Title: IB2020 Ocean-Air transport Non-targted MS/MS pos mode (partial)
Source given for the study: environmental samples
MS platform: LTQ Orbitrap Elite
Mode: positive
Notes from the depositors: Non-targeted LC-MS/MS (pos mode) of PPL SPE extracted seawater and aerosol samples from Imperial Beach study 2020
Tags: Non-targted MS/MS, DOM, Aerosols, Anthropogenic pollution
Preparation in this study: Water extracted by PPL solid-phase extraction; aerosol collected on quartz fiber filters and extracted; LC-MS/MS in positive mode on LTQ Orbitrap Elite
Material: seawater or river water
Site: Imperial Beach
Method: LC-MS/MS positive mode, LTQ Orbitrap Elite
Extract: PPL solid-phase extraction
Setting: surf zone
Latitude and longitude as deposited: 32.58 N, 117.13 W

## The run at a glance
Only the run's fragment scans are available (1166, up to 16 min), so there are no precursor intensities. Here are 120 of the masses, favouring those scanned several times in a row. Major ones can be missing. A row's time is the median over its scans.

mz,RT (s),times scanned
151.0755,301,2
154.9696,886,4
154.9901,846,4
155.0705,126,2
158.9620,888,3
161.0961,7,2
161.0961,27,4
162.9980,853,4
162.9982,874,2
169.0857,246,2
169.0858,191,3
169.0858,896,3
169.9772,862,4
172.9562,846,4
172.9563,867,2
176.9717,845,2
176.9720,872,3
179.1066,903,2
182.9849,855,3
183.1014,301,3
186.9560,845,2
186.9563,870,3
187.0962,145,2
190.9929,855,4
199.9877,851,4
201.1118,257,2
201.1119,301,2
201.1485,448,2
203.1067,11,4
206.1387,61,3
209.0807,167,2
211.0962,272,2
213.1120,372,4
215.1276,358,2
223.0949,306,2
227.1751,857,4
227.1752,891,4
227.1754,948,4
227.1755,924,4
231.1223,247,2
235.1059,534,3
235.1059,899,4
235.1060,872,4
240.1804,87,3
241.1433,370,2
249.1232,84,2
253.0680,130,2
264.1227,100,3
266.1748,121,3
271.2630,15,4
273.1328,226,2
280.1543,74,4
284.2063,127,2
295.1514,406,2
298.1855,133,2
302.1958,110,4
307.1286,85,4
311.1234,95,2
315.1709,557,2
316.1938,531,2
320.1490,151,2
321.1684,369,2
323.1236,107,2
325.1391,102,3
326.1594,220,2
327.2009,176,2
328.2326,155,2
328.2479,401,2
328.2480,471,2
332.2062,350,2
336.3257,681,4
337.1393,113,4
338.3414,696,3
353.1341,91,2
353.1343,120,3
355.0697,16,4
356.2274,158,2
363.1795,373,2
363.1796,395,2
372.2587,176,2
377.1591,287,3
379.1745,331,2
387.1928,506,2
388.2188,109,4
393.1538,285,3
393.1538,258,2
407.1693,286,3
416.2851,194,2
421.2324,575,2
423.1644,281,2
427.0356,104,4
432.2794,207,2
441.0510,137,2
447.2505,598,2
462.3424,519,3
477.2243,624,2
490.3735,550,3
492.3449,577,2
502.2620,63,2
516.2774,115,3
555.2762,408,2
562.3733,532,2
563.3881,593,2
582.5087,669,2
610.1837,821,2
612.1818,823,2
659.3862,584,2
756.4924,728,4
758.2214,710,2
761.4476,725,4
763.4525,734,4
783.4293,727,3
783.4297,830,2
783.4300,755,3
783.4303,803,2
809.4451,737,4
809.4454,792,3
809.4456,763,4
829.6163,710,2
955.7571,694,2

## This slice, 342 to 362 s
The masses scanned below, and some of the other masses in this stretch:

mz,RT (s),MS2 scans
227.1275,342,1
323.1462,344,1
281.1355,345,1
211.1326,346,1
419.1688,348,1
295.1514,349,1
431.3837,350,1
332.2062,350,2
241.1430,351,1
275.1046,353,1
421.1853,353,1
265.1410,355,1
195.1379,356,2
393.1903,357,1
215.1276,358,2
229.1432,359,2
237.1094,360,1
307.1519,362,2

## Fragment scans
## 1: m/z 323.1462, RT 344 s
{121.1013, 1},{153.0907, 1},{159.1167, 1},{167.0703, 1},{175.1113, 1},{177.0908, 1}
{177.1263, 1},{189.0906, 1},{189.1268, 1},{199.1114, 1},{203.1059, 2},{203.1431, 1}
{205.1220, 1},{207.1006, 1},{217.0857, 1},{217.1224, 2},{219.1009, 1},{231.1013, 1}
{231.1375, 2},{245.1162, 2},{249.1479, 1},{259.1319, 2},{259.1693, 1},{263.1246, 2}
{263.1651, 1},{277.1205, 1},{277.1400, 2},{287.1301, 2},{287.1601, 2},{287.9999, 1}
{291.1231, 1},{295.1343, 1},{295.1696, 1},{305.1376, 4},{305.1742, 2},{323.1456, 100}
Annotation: Ion formula probably C15H24NaO6+. (p = 0.75).
Fragment ions: 121.1013 C9H13+; 153.0907 C9H13O2+; 159.1167 C12H15+; 167.0703 C9H11O3+; 175.1113 C12H15O+; 177.0908 C11H13O2+; 177.1263 C12H17O+; 189.0906 C12H13O2+; 189.1268 C13H17O+; 199.1114 C14H15O+; 203.1059 C13H15O2+; 205.1220 C13H17O2+; 207.1006 C12H15O3+; 217.0857 C13H13O3+; 219.1009 C13H15O3+; 231.1013 C14H15O3+; 231.1375 C15H19O2+; 245.1162 C15H17O3+; 249.1479 C15H21O3+; 263.1246 C13H20NaO4+ (loss of C2H4O2); 277.1400 C14H22NaO4+ (loss of CH2O2); 323.1456 C15H24NaO6+ (precursor)

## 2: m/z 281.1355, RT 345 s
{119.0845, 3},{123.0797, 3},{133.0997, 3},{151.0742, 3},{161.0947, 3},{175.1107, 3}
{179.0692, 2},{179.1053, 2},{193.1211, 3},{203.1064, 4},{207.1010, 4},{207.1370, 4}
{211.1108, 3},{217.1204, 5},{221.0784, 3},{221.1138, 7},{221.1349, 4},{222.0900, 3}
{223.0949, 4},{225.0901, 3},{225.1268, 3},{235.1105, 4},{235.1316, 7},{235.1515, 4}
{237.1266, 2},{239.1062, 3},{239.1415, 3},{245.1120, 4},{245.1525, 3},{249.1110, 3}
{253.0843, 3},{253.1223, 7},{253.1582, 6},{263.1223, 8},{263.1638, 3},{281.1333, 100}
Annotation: Ion formula probably C13H22NaO5+. This ion alone may not settle the call.

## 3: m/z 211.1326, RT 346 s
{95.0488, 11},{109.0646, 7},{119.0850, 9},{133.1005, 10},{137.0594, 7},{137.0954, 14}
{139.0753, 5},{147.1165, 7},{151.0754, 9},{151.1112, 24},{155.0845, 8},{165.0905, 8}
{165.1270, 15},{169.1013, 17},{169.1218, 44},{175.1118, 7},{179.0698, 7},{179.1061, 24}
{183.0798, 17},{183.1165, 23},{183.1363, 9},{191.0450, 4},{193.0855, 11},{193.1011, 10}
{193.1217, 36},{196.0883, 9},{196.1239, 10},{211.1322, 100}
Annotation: Likely formula C12H18O3 ([M+H]+, ion C12H19O3+). (p = 0.72).
Fragment ions: 95.0488 C6H7O+; 109.0646 C7H9O+; 119.0850 C9H11+ (loss of C3H8O3); 133.1005 C10H13+ (loss of C2H6O3); 137.0594 C8H9O2+ (loss of C4H10O); 137.0954 C9H13O+ (loss of C3H6O2); 139.0753 C8H11O2+ (loss of C4H8O); 147.1165 C11H15+ (loss of CH2O2 + H2O); 151.0754 C9H11O2+ (loss of C3H8O); 151.1112 C10H15O+ (loss of C2H4O2); 165.0905 C10H13O2+ (loss of C2H6O); 165.1270 C11H17O+ (loss of CH2O2); 169.1218 C10H17O2+ (loss of C2H2O); 175.1118 C12H15O+ (loss of 2 H2O); 179.1061 C11H15O2+ (loss of CH4O); 183.1363 C11H19O2+ (loss of CO); 193.1217 C12H17O2+ (loss of H2O); 211.1322 C12H19O3+ (precursor)

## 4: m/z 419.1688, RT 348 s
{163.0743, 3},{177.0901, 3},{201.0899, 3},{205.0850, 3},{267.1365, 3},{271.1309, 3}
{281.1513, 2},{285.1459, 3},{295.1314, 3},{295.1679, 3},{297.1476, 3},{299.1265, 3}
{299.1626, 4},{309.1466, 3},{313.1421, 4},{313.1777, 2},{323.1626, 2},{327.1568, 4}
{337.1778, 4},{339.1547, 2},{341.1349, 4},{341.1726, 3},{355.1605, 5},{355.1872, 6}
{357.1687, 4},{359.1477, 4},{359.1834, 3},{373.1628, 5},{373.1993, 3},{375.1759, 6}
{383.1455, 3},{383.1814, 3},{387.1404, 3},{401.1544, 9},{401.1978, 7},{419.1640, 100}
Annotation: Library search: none. No confident formula. Precursor loses CH4O to 387.1404, 2 H2O to 383.1455, CH2O2 to 373.1628.

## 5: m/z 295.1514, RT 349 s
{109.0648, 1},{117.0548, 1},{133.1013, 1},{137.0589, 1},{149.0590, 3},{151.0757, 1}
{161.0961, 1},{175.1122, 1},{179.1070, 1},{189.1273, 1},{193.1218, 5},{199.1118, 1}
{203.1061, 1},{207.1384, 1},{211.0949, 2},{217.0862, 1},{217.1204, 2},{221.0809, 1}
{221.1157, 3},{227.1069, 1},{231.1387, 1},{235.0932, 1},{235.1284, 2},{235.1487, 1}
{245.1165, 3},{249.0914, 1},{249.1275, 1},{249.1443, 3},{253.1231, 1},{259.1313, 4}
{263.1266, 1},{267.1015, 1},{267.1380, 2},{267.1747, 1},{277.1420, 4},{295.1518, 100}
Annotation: Likely formula C14H24O5 ([M+Na]+, ion C14H24NaO5+).

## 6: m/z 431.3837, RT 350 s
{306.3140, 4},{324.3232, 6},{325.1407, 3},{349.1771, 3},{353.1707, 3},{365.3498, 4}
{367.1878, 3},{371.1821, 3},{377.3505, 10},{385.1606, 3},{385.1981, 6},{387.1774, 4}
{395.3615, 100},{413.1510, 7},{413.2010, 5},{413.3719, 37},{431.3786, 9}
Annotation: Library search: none. Ranked ion formulas (unconfirmed): C24H51N2O4+, score 0.89. The first would be C24H50N2O4 as [M+H]+. If C24H51N2O4+: assigned ions: 413.3719 C24H49N2O3+, 395.3615 C24H47N2O2+, 377.3505 C24H45N2O+. Precursor loses H2O to 413.3719, 2 H2O to 395.3615, 3 H2O to 377.3505.

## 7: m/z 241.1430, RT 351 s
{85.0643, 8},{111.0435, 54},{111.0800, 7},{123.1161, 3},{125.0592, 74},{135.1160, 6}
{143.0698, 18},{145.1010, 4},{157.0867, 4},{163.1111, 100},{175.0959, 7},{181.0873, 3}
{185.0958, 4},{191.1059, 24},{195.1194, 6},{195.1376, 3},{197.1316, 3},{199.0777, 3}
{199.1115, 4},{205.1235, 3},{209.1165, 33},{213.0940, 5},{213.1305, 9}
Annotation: Composition C13H21O4+; not identified further. (p = 0.99).
Fragment ions: 85.0643 C5H9O+; 111.0435 C6H7O2+; 111.0800 C7H11O+; 125.0592 C7H9O2+; 135.1160 C10H15+; 143.0698 C7H11O3+ (loss of C6H10O); 145.1010 C11H13+; 163.1111 C11H15O+ (loss of C2H6O3); 175.0959 C8H15O4+ (loss of C5H6); 191.1059 C12H15O2+; 209.1165 C12H17O3+ (loss of CH4O)

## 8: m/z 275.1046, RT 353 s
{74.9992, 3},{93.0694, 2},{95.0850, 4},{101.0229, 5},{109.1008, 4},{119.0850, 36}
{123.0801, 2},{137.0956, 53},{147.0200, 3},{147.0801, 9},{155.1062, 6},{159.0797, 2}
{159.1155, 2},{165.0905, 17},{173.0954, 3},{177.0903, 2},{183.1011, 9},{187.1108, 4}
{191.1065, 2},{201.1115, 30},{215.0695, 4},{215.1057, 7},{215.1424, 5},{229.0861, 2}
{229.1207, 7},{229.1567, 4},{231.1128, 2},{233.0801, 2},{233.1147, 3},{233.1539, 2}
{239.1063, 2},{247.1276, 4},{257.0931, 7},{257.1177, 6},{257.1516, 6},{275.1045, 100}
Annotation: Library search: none. Ranked ion formulas (unconfirmed): C12H20O5P+, score 0.68. The first would be C12H19O5P as [M+H]+. If C12H20O5P+: assigned product ions: 257.0931 C12H18O4P+, 173.0954 C12H13O+, 165.0905 C10H13O2+, 155.1062 C9H15O2+, 147.0801 C10H11O+, 147.0200 C5H8O3P+, 137.0956 C9H13O+, 119.0850 C9H11+, 109.1008 C8H13+, 95.0850 C7H11+, 93.0694 C7H9+. Precursor loses H2O to 257.0931.

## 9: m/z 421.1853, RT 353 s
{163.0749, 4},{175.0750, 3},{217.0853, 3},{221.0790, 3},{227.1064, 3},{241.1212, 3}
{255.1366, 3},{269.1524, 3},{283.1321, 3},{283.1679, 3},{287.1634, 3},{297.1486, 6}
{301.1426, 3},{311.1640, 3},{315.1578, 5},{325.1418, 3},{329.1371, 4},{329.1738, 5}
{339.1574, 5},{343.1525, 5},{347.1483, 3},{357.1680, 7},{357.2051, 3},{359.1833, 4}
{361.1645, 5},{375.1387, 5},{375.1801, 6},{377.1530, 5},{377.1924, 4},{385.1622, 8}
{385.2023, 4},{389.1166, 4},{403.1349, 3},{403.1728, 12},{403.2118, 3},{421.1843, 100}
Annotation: Likely formula C22H28O8 ([M+H]+, ion C22H29O8+). (p = 0.84).
Fragment ions: 163.0749 C10H11O2+; 175.0750 C11H11O2+; 217.0853 C13H13O3+; 221.0790 C12H13O4+; 227.1064 C15H15O2+; 241.1212 C16H17O2+; 255.1366 C17H19O2+; 269.1524 C18H21O2+; 283.1321 C18H19O3+; 283.1679 C19H23O2+; 287.1634 C18H23O3+; 301.1426 C18H21O4+; 315.1578 C19H23O4+; 325.1418 C20H21O4+; 329.1371 C19H21O5+ (loss of C3H8O3); 329.1738 C20H25O4+ (loss of C2H4O4); 339.1574 C21H23O4+; 343.1525 C20H23O5+ (loss of C2H6O3); 347.1483 C19H23O6+ (loss of C3H6O2); 357.1680 C21H25O5+ (loss of CH2O2 + H2O); 359.1833 C21H27O5+ (loss of CH2O3); 385.1622 C22H25O6+ (loss of 2 H2O); 403.1728 C22H27O7+ (loss of H2O); 421.1843 C22H29O8+ (precursor)

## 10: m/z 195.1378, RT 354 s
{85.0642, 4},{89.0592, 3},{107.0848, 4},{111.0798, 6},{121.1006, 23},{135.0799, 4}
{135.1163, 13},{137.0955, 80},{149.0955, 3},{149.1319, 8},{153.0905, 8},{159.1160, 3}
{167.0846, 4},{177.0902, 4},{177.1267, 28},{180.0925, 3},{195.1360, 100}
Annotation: Composition C12H19O2+; not identified further. (p = 1.00).
Fragment ions: 85.0642 C5H9O+; 107.0848 C8H11+ (loss of C4H8O2); 111.0798 C7H11O+ (loss of C5H8O); 121.1006 C9H13+ (loss of C3H6O2); 135.0799 C9H11O+ (loss of C3H8O); 135.1163 C10H15+ (loss of C2H4O2); 137.0955 C9H13O+ (loss of C3H6O); 149.0955 C10H13O+ (loss of C2H6O); 149.1319 C11H17+ (loss of CH2O2); 153.0905 C9H13O2+ (loss of C3H6); 177.1267 C12H17O+ (loss of H2O); 195.1360 C12H19O2+ (precursor)

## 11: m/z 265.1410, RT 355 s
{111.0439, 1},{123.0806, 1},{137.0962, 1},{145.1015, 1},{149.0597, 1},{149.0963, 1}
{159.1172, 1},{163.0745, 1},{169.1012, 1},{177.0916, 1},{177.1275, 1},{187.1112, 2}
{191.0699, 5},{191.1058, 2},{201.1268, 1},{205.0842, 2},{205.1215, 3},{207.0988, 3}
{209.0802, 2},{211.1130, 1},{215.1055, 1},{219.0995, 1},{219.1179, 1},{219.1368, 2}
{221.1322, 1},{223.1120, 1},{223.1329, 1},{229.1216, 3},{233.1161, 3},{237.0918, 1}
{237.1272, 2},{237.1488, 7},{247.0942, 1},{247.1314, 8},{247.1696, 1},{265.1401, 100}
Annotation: Ion formula probably C13H22NaO4+. This spectrum alone may not be enough to confirm it.

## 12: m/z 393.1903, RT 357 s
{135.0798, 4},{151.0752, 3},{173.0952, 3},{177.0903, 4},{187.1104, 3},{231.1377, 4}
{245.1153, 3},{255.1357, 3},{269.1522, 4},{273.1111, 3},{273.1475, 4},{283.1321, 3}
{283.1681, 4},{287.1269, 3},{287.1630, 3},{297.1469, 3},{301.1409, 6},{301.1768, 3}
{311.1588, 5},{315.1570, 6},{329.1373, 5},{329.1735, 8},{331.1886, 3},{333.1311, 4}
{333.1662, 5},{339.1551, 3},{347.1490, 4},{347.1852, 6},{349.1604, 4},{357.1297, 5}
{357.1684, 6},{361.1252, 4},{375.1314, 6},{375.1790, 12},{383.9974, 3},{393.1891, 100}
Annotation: Likely formula C21H28O7 ([M+H]+, ion C21H29O7+). (p = 0.78).
Fragment ions: 135.0798 C9H11O+; 151.0752 C9H11O2+; 173.0952 C12H13O+; 177.0903 C11H13O2+; 187.1104 C13H15O+; 231.1377 C15H19O2+; 245.1153 C15H17O3+; 255.1357 C17H19O2+; 269.1522 C18H21O2+; 273.1111 C16H17O4+; 273.1475 C17H21O3+; 283.1321 C18H19O3+; 283.1681 C19H23O2+; 287.1269 C17H19O4+; 287.1630 C18H23O3+; 297.1469 C19H21O3+; 301.1409 C18H21O4+ (loss of C3H8O3); 315.1570 C19H23O4+ (loss of C2H6O3); 329.1373 C19H21O5+; 329.1735 C20H25O4+ (loss of CH2O2 + H2O); 331.1886 C20H27O4+ (loss of CH2O3); 333.1311 C18H21O6+ (loss of C3H8O); 357.1684 C21H25O5+ (loss of 2 H2O); 375.1790 C21H27O6+ (loss of H2O); 393.1891 C21H29O7+ (precursor)

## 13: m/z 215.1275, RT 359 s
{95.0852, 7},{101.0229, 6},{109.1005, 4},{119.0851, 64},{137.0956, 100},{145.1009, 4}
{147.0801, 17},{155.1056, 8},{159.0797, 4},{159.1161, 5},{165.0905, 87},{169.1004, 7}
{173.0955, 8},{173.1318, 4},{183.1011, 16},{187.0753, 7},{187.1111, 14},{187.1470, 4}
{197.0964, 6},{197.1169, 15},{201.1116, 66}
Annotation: Likely formula C11H18O4 ([M+H]+, ion C11H19O4+). (p = 0.94).
Fragment ions: 95.0852 C7H11+; 101.0229 C4H5O3+; 109.1005 C8H13+; 119.0851 C9H11+; 137.0956 C9H13O+ (loss of C2H6O3); 147.0801 C10H11O+; 155.1056 C9H15O2+ (loss of C2H4O2); 165.0905 C10H13O2+; 183.1011 C10H15O3+ (loss of CH4O); 197.1169 C11H17O3+ (loss of H2O); 201.1116 C10H17O4+ (loss of CH2)

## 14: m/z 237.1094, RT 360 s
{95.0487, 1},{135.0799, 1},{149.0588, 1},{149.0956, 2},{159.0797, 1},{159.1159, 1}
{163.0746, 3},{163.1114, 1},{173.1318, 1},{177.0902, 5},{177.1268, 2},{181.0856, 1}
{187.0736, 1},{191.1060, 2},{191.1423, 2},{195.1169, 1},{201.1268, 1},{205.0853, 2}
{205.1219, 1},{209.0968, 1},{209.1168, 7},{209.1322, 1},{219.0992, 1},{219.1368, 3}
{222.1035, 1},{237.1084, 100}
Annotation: Appears at about the same time as scan 13, and together they fit one molecule, C11H18O4, as [M+H]+ there and [M+Na]+ here. The ion is then C11H18NaO4+.

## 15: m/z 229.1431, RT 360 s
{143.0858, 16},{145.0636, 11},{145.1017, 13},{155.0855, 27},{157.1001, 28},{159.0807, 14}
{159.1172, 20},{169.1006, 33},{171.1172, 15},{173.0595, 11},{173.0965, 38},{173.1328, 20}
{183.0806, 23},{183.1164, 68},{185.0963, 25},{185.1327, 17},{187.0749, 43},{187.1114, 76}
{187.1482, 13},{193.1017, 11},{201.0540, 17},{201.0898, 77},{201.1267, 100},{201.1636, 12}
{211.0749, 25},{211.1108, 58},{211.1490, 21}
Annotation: Composition C12H21O4+; not identified further. A better scan would help confirm this.

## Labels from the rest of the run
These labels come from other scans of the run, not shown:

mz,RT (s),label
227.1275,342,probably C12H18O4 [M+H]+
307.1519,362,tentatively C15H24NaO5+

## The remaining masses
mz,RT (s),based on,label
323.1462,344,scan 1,tentatively C15H24NaO6+
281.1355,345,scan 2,tentatively C13H22NaO5+
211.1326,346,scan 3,probably C12H18O3 [M+H]+
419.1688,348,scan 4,unknown
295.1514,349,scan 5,probably C14H24O5 [M+Na]+
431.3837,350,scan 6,unknown
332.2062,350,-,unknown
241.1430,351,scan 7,C13H21O4+
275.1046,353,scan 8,unknown
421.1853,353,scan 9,probably C22H28O8 [M+H]+
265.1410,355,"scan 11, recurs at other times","tentatively C13H22NaO4+ (perhaps background, or a peak's tail)"
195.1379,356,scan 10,C12H19O2+
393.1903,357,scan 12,probably C21H28O7 [M+H]+
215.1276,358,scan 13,probably C11H18O4 [M+H]+
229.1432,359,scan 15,probably C12H21O4+
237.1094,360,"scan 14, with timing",probably [M+Na]+ of the molecule that gives 215.1276 (C11H18O4)

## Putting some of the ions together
- At 358 s, 2 masses probably come from one molecule, C11H18O4: 215.1276 [M+H]+ and 237.1094 [M+Na]+.